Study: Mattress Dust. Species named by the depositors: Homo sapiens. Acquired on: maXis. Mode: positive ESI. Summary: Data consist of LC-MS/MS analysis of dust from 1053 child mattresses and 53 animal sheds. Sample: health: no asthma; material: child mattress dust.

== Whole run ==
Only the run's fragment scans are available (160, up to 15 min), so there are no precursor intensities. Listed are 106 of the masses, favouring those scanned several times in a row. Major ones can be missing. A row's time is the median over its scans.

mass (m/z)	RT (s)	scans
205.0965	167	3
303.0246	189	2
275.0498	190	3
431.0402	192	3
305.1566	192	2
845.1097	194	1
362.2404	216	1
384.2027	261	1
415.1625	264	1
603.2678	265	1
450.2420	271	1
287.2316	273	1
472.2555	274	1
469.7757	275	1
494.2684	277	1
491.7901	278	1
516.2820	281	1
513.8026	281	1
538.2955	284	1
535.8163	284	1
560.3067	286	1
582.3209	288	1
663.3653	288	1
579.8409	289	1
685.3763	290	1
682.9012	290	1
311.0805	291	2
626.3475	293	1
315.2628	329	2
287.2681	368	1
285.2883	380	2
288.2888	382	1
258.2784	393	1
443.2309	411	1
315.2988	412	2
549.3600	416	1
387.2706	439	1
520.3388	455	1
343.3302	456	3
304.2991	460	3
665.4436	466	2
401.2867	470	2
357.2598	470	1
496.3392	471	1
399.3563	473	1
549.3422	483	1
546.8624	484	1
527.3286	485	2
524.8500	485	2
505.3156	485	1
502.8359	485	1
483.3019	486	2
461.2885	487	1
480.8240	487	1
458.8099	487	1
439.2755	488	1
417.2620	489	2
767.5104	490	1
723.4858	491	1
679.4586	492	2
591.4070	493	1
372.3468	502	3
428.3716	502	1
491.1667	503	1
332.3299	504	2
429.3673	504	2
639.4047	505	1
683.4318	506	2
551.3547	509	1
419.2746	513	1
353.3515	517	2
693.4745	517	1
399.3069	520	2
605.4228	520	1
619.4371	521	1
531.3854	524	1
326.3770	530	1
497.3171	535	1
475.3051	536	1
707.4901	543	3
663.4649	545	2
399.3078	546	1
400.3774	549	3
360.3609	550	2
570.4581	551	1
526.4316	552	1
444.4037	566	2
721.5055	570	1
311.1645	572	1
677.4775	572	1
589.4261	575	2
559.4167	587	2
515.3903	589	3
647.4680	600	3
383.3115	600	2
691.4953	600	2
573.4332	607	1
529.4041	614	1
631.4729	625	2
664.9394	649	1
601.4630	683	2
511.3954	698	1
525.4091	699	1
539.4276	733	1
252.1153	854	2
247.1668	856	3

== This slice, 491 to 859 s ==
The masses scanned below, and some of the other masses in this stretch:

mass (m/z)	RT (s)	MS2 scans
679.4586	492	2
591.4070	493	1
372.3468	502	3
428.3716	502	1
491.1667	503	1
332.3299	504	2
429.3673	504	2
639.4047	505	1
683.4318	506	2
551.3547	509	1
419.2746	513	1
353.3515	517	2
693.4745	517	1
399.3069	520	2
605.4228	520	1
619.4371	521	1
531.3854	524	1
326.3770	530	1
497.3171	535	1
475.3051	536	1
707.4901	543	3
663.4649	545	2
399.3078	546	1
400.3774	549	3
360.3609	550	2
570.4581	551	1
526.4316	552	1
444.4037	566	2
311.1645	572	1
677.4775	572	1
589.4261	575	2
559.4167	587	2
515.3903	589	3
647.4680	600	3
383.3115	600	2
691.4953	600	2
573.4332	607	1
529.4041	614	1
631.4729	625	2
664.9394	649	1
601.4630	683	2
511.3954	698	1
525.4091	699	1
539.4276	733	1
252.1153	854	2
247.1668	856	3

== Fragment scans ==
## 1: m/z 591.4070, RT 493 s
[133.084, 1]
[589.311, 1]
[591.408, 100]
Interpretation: Best ion formula, uncertain: C31H59O10+. Another ion of the same compound would help confirm this.

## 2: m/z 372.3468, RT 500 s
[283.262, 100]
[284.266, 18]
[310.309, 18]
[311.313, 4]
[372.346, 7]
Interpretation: Likely formula C22H45NO3 ([M+H]+, ion C22H46NO3+).
Assigned peaks: 283.262 C18H35O2+ (C4H11NO lost); 310.309 C20H40NO+ (C2H6O2 lost); 372.346 C22H46NO3+ precursor
Structure candidates for C22H46NO3 [M]+, most likely first: 0.11 2-hexadecanoyloxyethyl-(2-hydroxyethyl)-dimethylazanium, CCCCCCCCCCCCCCCC(=O)OCC[N+](C)(C)CCO; 0.89 something else

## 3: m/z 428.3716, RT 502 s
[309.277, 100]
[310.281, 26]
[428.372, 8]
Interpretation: Ion formula C25H50NO4+; adduct and structure open.
Assigned peaks: 309.277 C20H37O2+ (C5H13NO2 lost); 428.372 C25H50NO4+ precursor
Structure candidates for C25H50NO4 [M]+, most likely first: 0.23 CCCCCCCCC=CCCCCCCCC(=O)OCC[N+](C)(CCO)CCO; 0.77 something else

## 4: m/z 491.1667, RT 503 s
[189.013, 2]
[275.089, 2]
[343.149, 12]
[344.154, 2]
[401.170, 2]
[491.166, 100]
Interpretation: Candidate ion formulas, none certain: C23H27N2O10+ 0.13.

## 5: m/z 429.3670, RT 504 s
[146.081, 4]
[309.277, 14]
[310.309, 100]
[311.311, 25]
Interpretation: Likely CCCCCCCCCCCCCCCCCC(=O)NCCN(CCO)CC(=O)O or a close isomer (C24H48N2O4, [M+H]+).
Assigned peaks: 146.081 C6H12NO3+; 309.277 C20H37O2+ (C4H12N2O2 lost); 310.309 C20H40NO+ (C4H9NO3 lost)

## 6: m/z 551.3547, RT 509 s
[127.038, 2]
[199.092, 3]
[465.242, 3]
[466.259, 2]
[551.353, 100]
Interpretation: Best ion formula, uncertain: C31H51O8+. This scan alone may not settle the call.

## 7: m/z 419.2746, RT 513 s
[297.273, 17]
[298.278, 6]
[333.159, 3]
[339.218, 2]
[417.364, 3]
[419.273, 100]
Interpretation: Best ion formula, uncertain: C23H40NaO5+. Another ion of the same compound would help confirm this.

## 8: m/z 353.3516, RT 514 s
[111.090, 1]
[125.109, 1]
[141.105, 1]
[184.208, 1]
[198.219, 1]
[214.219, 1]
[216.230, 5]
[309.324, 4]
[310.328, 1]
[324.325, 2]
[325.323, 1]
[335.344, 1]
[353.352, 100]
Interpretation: Best ion formula, uncertain: C22H45N2O+. This scan alone may not settle the call.
Assigned peaks: 111.090 C6H11N2+; 125.109 C7H13N2+; 184.208 C12H26N+ (C10H19NO lost); 216.230 C13H30NO+ (C9H15N lost); 309.324 C20H41N2+ (C2H4O lost); 324.325 C21H42NO+ (CH3N lost); 325.323 C20H41N2O+ (C2H4 lost); 335.344 C22H43N2+ (H2O lost); 353.352 C22H45N2O+ precursor

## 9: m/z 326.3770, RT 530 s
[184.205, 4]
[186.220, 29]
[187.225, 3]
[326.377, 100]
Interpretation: Didecyl-dimethylammonium, CCCCCCCCCC[N+](C)(C)CCCCCCCCCC or a close isomer (C22H48N, [M]+).
Assigned peaks: 184.205 C12H26N+ (C10H22 lost); 186.220 C12H28N+ (C10H20 lost); 326.377 C22H48N+ precursor

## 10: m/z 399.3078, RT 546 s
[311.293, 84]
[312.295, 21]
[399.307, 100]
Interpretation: Tentatively 2-[2-[2-(2-tridecan-7-yloxyethoxy)ethoxy]ethoxy]ethanol, CCCCCCC(CCCCCC)OCCOCCOCCOCCO or a related isomer (C21H44O5, [M+Na]+). Likely class: Organooxygen compounds. Another ion of the same compound would help confirm this.
Assigned peaks: 311.293 C20H39O2+; 399.307 C21H44NaO5+ precursor

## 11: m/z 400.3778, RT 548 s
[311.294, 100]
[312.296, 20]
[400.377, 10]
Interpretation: Tentatively 2-hydroxyethyl-dimethyl-(2-octadecanoyloxyethyl)azanium, CCCCCCCCCCCCCCCCCC(=O)OCC[N+](C)(C)CCO or a related isomer (C24H50NO3, [M]+).
Assigned peaks: 311.294 C20H39O2+ (C4H11NO lost); 400.377 C24H50NO3+ precursor

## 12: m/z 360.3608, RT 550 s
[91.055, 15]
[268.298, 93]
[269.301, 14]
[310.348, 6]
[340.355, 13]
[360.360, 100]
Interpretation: Cetalkonium, CCCCCCCCCCCCCCCC[N+](C)(C)Cc1ccccc1 or a close isomer (C25H46N, [M]+).
Assigned peaks: 91.055 C7H7+; 268.298 C18H38N+ (C7H8 lost); 310.348 C21H44N+ (C4H2 lost); 360.360 C25H46N+ precursor

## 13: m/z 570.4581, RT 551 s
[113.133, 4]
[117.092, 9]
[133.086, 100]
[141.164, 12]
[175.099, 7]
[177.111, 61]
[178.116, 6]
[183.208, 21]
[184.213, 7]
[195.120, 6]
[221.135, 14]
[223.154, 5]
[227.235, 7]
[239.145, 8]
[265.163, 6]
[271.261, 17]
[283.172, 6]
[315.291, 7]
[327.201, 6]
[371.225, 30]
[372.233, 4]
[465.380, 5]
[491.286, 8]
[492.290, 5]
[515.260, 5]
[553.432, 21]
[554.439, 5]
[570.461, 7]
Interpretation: Likely formula C29H60O9 ([M+NH4]+, ion C29H64NO9+).
Assigned peaks: 113.133 C8H17+; 117.092 C6H13O2+; 133.086 C6H13O3+; 141.164 C10H21+; 177.111 C8H17O4+; 221.135 C17H17+; 223.154 C10H23O5+; 227.235 C15H31O+; 239.145 C17H19O+; 265.163 C12H25O6+; 271.261 C17H35O2+; 327.201 C14H31O8+; 371.225 C16H35O9+ (C13H29N lost); 465.380 C25H53O7+ (C4H11NO2 lost); 553.432 C29H61O9+ (NH3 lost); 570.461 C29H64NO9+ precursor
Structure candidates for C29H60O9 [M+NH4]+, most likely first: 0.28 CCCCCCCCCCCCCOCCOCCOCCOCCOCCOCCOCCOCCO; 0.10 CC(C)CCCCCCCCCCOCCOCCOCCOCCOCCOCCOCCOCCO; 0.62 something else

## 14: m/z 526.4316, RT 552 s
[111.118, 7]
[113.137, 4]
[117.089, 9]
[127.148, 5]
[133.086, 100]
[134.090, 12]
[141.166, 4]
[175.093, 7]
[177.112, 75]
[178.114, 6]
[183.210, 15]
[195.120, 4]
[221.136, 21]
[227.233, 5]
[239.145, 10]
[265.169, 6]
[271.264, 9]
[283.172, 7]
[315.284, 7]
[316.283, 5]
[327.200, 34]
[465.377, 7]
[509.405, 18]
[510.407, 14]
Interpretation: Likely formula C27H56O8 ([M+NH4]+, ion C27H60NO8+). Likely class: Organooxygen compounds.
Assigned peaks: 111.118 C8H15+; 117.089 C6H13O2+; 127.148 C9H19+; 183.210 C13H27+; 271.264 C17H35O2+; 327.200 C14H31O8+ (C13H29N lost); 465.377 C25H53O7+ (C2H7NO lost); 509.405 C27H57O8+ (NH3 lost)
Structure candidates for C27H56O8 [M+NH4]+, most likely first: 0.23 CCCCCCCCCCCCCOCCOCCOCCOCCOCCOCCOCCO; 0.15 CC(C)CCCCCCCCCCOCCOCCOCCOCCOCCOCCOCCO; 0.62 something else

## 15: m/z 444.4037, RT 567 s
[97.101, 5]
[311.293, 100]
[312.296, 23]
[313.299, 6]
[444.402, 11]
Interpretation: Best ion formula, uncertain: C26H54NO4+.
Assigned peaks: 97.101 C7H13+; 311.293 C20H39O2+ (C6H15NO2 lost); 444.402 C26H54NO4+ precursor
Structure candidates for C26H54NO4 [M]+, most likely first: 0.11 CCCCCCCCCCCCCCCCCC(=O)OCC[N+](C)(C)CCOCCO (in silico); 0.89 something else

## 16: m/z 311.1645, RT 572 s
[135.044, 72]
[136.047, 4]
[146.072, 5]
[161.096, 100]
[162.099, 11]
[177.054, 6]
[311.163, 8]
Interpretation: [M+H]+, C20H22O3, C(=O)(CC(=O)c1ccc(OC)cc1)c1ccc(C(C)(C)C)cc1, Avobenzone [level 2] Regioisomers cannot be ruled out by MS2.
Assigned peaks: 135.044 C8H7O2+ methylenedioxybenzyl or methoxybenzoyl; 161.096 C11H13O+ (piece *C(=O)c1ccc(C(C)(C)C)cc1); 177.054 C10H9O3+ (piece *C(=O)CC(=O)c1ccc(OC)cc1); 311.163 C20H23O3+ precursor

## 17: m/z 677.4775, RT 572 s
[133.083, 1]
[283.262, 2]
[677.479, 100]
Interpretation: Tentatively CCCCCCCCCCCCCCOCCOCCOCCOCCOCCOCCOCCOCCOCCOCCO or a related isomer (C34H70O11, [M+Na]+). Another ion of the same compound would help confirm this.
Assigned peaks: 283.262 C18H35O2+; 677.479 C34H70NaO11+ precursor

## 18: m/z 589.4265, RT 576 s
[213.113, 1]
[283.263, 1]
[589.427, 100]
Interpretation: Tentatively CCCCCCCCCCCCCCOCCOCCOCCOCCOCCOCCOCCOCCO or a related isomer (C30H62O9, [M+Na]+). This scan alone may not settle the call.
Assigned peaks: 213.113 C11H17O4+; 283.263 C18H35O2+; 589.427 C30H62NaO9+ precursor

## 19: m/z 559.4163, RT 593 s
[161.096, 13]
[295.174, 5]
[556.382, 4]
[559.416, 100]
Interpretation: Best ion formula, uncertain: C29H60NaO8+. Likely class: Organooxygen compounds. This scan alone may not settle the call.
Assigned peaks: 161.096 C11H13O+; 295.174 C13H27O7+; 559.416 C29H60NaO8+ precursor
Structure candidates for C29H60O8 [M+Na]+, most likely first: 0.23 CCCCCCCCCCCCCOCCOCCOCCOCCOCCOCCOCCOCC; 0.09 CCCCCCCCCCCCCCCOCCOCCOCCOCCOCCOCCOCCO; 0.68 something else

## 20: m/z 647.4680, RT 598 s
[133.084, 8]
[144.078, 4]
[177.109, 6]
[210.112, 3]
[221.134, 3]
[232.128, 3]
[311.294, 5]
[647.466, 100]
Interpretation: Best ion formula, uncertain: C33H68NaO10+. This scan alone may not settle the call.

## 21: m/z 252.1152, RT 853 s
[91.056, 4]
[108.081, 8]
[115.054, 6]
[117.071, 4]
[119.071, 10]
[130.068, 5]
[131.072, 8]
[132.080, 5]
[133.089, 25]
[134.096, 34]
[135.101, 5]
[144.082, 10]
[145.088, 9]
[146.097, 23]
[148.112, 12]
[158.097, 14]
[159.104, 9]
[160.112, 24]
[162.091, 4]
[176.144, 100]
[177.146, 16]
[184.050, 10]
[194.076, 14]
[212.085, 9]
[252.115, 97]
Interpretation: Candidate ion formulas, none certain: C14H19ClNO+ 0.18; C12H18N3OS+ 0.08.

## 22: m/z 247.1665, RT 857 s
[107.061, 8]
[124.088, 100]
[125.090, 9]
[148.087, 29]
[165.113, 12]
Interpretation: Best ion formula, uncertain: C12H19N6+.
Assigned peaks: 107.061 C6H7N2+ (C6H12N4 lost); 124.088 C6H10N3+ (C6H9N3 lost); 148.087 C8H10N3+ (C4H9N3 lost); 165.113 C8H13N4+ (C4H6N2 lost)

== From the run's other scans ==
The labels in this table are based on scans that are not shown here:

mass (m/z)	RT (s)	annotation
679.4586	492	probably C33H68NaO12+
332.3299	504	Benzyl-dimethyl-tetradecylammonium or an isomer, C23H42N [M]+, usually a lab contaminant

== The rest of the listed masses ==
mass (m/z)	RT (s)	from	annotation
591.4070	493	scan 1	tentatively C31H59O10+
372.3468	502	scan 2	probably C22H45NO3 [M+H]+
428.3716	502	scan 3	C25H50NO4+
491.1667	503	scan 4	not assigned
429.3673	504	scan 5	likely CCCCCCCCCCCCCCCCCC(=O)NCCN(CCO)CC(=O)O or an isomer, C24H48N2O4 [M+H]+, usually a lab contaminant
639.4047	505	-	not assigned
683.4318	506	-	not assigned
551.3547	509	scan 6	tentatively C31H51O8+
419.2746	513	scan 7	tentatively C23H40NaO5+
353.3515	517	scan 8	tentatively C22H45N2O+
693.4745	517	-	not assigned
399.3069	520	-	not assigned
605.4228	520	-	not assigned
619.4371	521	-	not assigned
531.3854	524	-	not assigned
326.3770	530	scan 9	Didecyl-dimethylammonium or an isomer, C22H48N [M]+, usually a lab contaminant
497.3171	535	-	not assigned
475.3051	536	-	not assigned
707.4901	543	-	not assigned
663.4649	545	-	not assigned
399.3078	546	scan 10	tentatively 2-[2-[2-(2-tridecan-7-yloxyethoxy)ethoxy]ethoxy]ethanol or an isomer, C21H44O5 [M+Na]+, usually a lab contaminant
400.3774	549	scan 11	tentatively 2-hydroxyethyl-dimethyl-(2-octadecanoyloxyethyl)azanium or an isomer, C24H50NO3 [M]+, usually a lab contaminant
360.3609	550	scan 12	Cetalkonium or an isomer, C25H46N [M]+, usually a lab contaminant
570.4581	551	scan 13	probably C29H60O9 [M+NH4]+
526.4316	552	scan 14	probably C27H56O8 [M+NH4]+
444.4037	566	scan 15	tentatively C26H54NO4+
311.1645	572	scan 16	putatively Avobenzone, C20H22O3 [M+H]+
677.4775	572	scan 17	tentatively CCCCCCCCCCCCCCOCCOCCOCCOCCOCCOCCOCCOCCOCCOCCO or an isomer, C34H70O11 [M+Na]+, usually a lab contaminant
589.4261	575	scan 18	tentatively CCCCCCCCCCCCCCOCCOCCOCCOCCOCCOCCOCCOCCO or an isomer, C30H62O9 [M+Na]+, usually a lab contaminant
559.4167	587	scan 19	tentatively C29H60NaO8+
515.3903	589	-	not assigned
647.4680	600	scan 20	tentatively C33H68NaO10+
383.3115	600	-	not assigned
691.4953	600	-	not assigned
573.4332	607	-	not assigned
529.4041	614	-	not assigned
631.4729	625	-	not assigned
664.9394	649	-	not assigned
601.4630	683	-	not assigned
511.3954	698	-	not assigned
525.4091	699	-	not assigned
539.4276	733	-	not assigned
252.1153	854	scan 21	not assigned
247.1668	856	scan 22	tentatively C12H19N6+